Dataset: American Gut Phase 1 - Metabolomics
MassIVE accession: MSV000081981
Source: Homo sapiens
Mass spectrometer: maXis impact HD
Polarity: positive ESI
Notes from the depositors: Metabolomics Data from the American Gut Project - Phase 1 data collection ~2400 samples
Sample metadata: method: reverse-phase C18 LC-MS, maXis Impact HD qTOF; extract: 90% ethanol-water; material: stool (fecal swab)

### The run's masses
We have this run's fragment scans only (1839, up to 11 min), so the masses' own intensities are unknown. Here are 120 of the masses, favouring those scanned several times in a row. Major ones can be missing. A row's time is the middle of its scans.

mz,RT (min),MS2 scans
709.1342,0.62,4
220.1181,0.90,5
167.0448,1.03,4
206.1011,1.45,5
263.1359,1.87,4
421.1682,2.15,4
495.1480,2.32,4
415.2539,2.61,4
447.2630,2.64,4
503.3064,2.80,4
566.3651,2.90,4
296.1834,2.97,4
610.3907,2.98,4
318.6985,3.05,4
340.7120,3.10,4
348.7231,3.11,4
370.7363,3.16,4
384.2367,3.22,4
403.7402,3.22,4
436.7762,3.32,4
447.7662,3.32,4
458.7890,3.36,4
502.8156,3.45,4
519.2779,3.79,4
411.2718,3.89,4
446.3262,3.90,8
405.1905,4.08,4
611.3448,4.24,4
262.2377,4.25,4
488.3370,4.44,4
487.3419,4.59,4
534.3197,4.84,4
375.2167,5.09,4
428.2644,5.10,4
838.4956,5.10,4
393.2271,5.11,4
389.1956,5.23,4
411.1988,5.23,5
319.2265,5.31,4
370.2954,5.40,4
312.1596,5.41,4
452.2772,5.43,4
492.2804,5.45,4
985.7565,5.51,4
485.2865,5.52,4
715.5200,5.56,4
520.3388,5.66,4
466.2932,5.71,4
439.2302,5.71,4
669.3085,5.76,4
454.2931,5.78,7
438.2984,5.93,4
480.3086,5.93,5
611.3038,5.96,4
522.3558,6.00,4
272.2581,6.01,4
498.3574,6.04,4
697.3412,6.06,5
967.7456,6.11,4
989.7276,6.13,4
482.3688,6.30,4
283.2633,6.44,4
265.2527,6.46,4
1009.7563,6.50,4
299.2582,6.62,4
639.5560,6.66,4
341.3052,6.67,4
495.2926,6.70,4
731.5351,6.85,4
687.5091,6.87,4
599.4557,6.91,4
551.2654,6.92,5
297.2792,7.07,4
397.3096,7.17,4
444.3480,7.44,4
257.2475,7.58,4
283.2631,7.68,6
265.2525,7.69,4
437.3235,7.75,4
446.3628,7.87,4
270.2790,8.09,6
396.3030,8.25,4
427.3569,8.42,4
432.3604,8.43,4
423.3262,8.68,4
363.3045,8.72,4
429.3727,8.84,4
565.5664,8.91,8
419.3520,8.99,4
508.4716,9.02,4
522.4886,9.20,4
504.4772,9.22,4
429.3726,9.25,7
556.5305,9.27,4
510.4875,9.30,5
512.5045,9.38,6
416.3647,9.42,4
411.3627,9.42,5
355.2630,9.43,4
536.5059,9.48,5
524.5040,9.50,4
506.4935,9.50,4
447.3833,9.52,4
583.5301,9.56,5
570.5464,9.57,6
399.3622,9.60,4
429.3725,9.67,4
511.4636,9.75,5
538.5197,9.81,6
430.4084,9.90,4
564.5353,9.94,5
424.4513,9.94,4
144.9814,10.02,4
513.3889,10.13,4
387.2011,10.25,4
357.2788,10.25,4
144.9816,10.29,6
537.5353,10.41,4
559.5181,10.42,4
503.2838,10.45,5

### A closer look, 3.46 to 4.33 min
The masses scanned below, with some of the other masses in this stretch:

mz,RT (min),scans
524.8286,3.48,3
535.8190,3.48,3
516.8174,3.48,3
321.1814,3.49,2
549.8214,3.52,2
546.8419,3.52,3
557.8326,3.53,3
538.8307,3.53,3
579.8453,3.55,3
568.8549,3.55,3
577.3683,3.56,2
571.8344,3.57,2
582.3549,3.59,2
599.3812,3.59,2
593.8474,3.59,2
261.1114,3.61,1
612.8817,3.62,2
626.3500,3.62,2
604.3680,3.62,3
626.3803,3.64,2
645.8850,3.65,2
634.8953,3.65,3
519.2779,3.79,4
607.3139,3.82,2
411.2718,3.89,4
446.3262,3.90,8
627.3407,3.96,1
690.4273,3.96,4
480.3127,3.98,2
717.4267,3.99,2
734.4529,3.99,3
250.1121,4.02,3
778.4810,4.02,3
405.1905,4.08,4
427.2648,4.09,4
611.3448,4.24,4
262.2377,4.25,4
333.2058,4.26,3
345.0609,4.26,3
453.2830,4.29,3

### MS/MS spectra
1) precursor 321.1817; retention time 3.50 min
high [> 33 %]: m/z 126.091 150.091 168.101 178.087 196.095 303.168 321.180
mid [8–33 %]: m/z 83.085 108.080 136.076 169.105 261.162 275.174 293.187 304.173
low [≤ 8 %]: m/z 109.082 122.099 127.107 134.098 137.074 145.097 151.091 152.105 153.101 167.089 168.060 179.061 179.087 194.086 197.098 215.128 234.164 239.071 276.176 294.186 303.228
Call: C17H25N2O4+; most likely C17H24N2O4 as [M+H]+. No structure assigned. (p = 0.91).
Peak assignments:
  83.085 = C6H11+
  108.080 = C7H10N+
  126.091 = C7H12NO+
  136.076 = C8H10NO+
  150.091 = C9H12NO+
  168.101 = C9H14NO2+
  178.087 = C10H12NO2+
  196.095 = C10H14NO3+
  215.128 = C11H19O4+
  275.174 = C16H23N2O2+ (CH2O2 lost)
  293.187 = C16H25N2O3+ (CO lost)
  321.180 = precursor

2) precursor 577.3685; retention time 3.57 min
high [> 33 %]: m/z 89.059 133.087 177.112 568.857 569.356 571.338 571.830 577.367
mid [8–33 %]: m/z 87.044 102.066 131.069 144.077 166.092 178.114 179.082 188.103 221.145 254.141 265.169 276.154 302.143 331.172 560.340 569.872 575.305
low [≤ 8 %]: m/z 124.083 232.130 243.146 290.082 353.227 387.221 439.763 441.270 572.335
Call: Losses from the precursor: NH3 to 560.340. Low-mass fragments fit 133.087 C6H13O3+, 89.059 C4H9O2+, 87.044 C4H7O2+. Possible markers: 133.087 (polyethylene glycol unit), 89.059 (polyethylene glycol unit).

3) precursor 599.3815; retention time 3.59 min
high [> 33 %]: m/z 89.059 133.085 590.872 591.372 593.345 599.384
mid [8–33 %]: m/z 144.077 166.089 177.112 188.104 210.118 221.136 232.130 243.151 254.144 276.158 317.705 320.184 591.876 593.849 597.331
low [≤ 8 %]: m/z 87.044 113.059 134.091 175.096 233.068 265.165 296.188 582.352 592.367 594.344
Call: Low-mass fragments fit 89.059 C4H9O2+, 87.044 C4H7O2+. Possible markers: 89.059 (polyethylene glycol unit).

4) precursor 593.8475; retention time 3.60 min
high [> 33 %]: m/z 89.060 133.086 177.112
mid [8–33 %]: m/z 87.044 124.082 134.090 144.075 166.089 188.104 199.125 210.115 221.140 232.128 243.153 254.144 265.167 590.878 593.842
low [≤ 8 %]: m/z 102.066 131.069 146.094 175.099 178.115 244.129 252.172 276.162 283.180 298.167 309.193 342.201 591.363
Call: Low-mass fragments fit 133.086 C6H13O3+, 102.066 C3H8N3O+, 89.060 C4H9O2+, 87.044 C4H7O2+. Possible markers: 133.086 (polyethylene glycol unit), 89.060 (polyethylene glycol unit).

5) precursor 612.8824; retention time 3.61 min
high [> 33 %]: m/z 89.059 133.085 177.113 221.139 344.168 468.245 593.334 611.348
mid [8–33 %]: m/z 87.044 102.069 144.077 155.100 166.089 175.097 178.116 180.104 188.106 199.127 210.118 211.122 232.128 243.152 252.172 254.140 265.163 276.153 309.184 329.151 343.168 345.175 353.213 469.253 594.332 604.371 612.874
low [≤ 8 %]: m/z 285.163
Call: Low-mass fragments fit 89.059 C4H9O2+, 87.044 C4H7O2+. Possible markers: 89.059 (polyethylene glycol unit).

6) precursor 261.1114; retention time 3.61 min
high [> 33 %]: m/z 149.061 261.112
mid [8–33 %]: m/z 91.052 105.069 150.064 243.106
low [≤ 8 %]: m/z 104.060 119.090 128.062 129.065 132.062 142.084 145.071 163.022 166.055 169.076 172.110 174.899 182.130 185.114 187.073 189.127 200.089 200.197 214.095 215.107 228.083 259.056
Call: Best ion formula, uncertain: C15H17O4+. This scan alone may not settle the call.

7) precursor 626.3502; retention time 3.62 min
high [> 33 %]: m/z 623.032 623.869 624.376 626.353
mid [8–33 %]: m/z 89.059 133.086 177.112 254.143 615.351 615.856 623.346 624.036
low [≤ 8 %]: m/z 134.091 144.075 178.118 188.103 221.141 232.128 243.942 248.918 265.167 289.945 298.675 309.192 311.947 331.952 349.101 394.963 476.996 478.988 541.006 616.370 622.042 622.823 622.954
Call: Best ion formula, uncertain: C30H53NNaO11+. This ion alone may not settle the call. Much of the strong signal is not assigned to this ion.

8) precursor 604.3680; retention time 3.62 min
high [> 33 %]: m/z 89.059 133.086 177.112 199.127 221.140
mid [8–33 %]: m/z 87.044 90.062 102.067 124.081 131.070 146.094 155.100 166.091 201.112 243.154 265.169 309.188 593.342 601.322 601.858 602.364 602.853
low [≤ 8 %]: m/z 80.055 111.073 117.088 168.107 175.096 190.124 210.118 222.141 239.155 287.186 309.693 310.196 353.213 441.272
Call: Best ion formula, uncertain: C30H54NO11+. This scan alone may not settle the call. (p = 0.85).
Peak assignments:
  87.044 = C4H7O2+
  89.059 = C4H9O2+
  131.070 = C6H11O3+
  133.086 = C6H13O3+
  175.096 = C8H15O4+
  177.112 = C8H17O4+
  190.124 = C12H16NO+
  201.112 = C10H17O4+
  221.140 = C13H19NO2+•
  287.186 = C15H27O5+

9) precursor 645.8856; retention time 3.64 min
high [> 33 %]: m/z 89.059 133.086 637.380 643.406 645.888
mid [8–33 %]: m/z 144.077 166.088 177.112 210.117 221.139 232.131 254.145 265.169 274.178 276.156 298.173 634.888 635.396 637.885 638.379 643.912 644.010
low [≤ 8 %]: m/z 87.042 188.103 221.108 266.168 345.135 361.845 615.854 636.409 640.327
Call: Low-mass fragments fit 133.086 C6H13O3+, 89.059 C4H9O2+. Possible markers: 133.086 (polyethylene glycol unit), 89.059 (polyethylene glycol unit).

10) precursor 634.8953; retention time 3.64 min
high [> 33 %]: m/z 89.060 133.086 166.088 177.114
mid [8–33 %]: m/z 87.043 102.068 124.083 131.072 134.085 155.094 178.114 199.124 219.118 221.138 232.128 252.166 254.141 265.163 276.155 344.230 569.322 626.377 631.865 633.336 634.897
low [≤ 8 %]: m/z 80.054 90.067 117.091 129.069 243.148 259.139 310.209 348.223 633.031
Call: Low-mass fragments fit 117.091 C6H13O2+, 89.060 C4H9O2+, 87.043 C4H7O2+. Possible markers: 89.060 (polyethylene glycol unit).

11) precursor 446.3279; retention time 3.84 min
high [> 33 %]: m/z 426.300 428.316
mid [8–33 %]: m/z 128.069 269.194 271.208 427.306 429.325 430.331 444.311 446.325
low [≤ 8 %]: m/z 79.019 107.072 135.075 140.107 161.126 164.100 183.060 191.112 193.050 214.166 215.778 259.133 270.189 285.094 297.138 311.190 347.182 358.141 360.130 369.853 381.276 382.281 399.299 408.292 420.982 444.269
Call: Composition C27H44NO4+; not identified further. (p = 1.00).
Peak assignments:
  140.107 = C8H14NO+
  193.050 = C10H9O4+
  259.133 = C16H19O3+
  428.316 = C27H42NO3+ (H2O lost)
  429.325 = C27H43NO3+•
  446.325 = precursor

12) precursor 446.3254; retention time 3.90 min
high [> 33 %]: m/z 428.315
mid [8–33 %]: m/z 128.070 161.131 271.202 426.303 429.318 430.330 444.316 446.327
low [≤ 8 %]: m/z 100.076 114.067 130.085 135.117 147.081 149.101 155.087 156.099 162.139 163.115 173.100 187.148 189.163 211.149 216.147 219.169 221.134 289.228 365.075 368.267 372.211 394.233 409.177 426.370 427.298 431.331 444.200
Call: Composition C27H44NO4+; not identified further. (p = 1.00).
Peak assignments:
  100.076 = C5H10NO+
  128.070 = C6H10NO2+
  130.085 = C6H12NO2+
  147.081 = C10H11O+
  161.131 = C12H17+
  428.315 = C27H42NO3+ (H2O lost)
  446.327 = precursor

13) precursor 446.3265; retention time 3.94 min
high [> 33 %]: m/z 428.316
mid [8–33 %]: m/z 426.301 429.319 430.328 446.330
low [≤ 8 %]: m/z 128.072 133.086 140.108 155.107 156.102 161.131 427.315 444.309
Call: Composition C27H44NO4+; not identified further. (p = 1.00). Likely class: Steroids and steroid derivatives.
Peak assignments:
  428.316 = C27H42NO3+ (H2O lost)
  446.330 = precursor

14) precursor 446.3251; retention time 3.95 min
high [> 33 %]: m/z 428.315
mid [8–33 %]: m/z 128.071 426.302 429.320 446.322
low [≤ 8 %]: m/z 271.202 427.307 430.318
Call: Composition C27H44NO4+; not identified further. (p = 1.00). Likely class: Steroids and steroid derivatives.
Peak assignments:
  128.071 = C6H10NO2+
  428.315 = C27H42NO3+ (H2O lost)
  446.322 = precursor

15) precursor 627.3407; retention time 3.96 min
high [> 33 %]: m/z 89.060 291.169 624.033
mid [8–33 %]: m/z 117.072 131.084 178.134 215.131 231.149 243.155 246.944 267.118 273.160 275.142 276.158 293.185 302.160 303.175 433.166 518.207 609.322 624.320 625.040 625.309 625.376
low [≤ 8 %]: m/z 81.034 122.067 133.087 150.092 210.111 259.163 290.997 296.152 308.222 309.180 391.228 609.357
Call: Best ion formula, uncertain: C33H47N4O8+. This scan alone may not settle the call.

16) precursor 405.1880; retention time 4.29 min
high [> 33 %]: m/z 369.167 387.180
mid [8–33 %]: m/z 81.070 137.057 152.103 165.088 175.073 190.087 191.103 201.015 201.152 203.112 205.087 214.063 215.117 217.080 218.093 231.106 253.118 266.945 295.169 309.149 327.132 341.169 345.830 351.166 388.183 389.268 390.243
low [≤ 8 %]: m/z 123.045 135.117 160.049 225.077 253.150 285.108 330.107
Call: Composition C20H30NaO7+; not identified further. (p = 0.91).
Peak assignments:
  81.070 = C6H9+
  123.045 = C7H7O2+
  135.117 = C10H15+
  137.057 = C6H10NaO2+
  165.088 = C8H14NaO2+
  175.073 = C9H12NaO2+
  191.103 = C10H16NaO2+
  201.015 = C9H6NaO4+
  205.087 = C12H13O3+
  218.093 = C13H14O3+•
  253.118 = C15H18NaO2+
  285.108 = C15H18NaO4+
  309.149 = C20H21O3+
  387.180 = C20H28NaO6+ (H2O lost)

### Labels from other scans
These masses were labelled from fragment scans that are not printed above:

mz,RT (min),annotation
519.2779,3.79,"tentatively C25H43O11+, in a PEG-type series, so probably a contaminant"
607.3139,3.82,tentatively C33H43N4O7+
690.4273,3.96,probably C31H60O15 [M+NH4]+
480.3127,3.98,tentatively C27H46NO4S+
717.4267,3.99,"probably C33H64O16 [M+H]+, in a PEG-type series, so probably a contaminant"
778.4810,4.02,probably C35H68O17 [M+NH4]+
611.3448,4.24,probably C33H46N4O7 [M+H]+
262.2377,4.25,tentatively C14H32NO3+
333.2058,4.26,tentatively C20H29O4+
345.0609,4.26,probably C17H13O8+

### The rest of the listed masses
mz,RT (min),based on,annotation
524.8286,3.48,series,"likely a PEG-type polymer or detergent, one of a series 44.026 Da apart in neutral mass"
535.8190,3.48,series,"likely a PEG-type polymer or detergent, one of a series 44.026 Da apart in neutral mass"
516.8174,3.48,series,"likely a PEG-type polymer or detergent, one of a series 44.026 Da apart in neutral mass"
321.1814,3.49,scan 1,probably C17H24N2O4 [M+H]+
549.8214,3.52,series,"likely a PEG-type polymer or detergent, one of a series 44.026 Da apart in neutral mass"
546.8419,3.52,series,"likely a PEG-type polymer or detergent, one of a series 44.026 Da apart in neutral mass"
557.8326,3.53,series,"likely a PEG-type polymer or detergent, one of a series 44.026 Da apart in neutral mass"
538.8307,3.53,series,"likely a PEG-type polymer or detergent, one of a series 44.026 Da apart in neutral mass"
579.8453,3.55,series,"likely a PEG-type polymer or detergent, one of a series 44.026 Da apart in neutral mass"
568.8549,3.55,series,"likely a PEG-type polymer or detergent, one of a series 44.026 Da apart in neutral mass"
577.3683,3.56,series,"likely a PEG-type polymer or detergent, one of a series 44.026 Da apart in neutral mass"
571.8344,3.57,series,"likely a PEG-type polymer or detergent, one of a series 44.026 Da apart in neutral mass"
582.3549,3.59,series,"likely a PEG-type polymer or detergent, one of a series 44.026 Da apart in neutral mass"
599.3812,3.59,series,"likely a PEG-type polymer or detergent, one of a series 44.026 Da apart in neutral mass"
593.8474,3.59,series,"likely a PEG-type polymer or detergent, one of a series 44.026 Da apart in neutral mass"
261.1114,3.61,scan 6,tentatively C15H17O4+
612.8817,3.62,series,"likely a PEG-type polymer or detergent, one of a series 44.026 Da apart in neutral mass"
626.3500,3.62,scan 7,tentatively C30H53NNaO11+ (the spectrum may be mixed)
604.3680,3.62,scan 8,"tentatively C30H54NO11+, in a PEG-type series, so probably a contaminant"
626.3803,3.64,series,"likely a PEG-type polymer or detergent, one of a series 44.026 Da apart in neutral mass"
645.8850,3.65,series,"likely a PEG-type polymer or detergent, one of a series 44.026 Da apart in neutral mass"
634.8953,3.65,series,"likely a PEG-type polymer or detergent, one of a series 44.026 Da apart in neutral mass"
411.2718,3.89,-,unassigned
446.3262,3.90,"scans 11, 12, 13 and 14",C27H44NO4+
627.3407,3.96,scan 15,tentatively C33H47N4O8+
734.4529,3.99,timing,"probably [M+NH4]+ of the molecule that gives 717.4267 (C33H64O16), in a PEG-type series, so probably a contaminant"
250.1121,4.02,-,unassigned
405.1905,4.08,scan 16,C20H30NaO7+
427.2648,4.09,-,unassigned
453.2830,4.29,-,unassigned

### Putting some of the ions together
- At 3.99 min, 2 masses probably come from one molecule, C33H64O16, in a PEG-type series, so probably a contaminant: 717.4267 [M+H]+ and 734.4529 [M+NH4]+.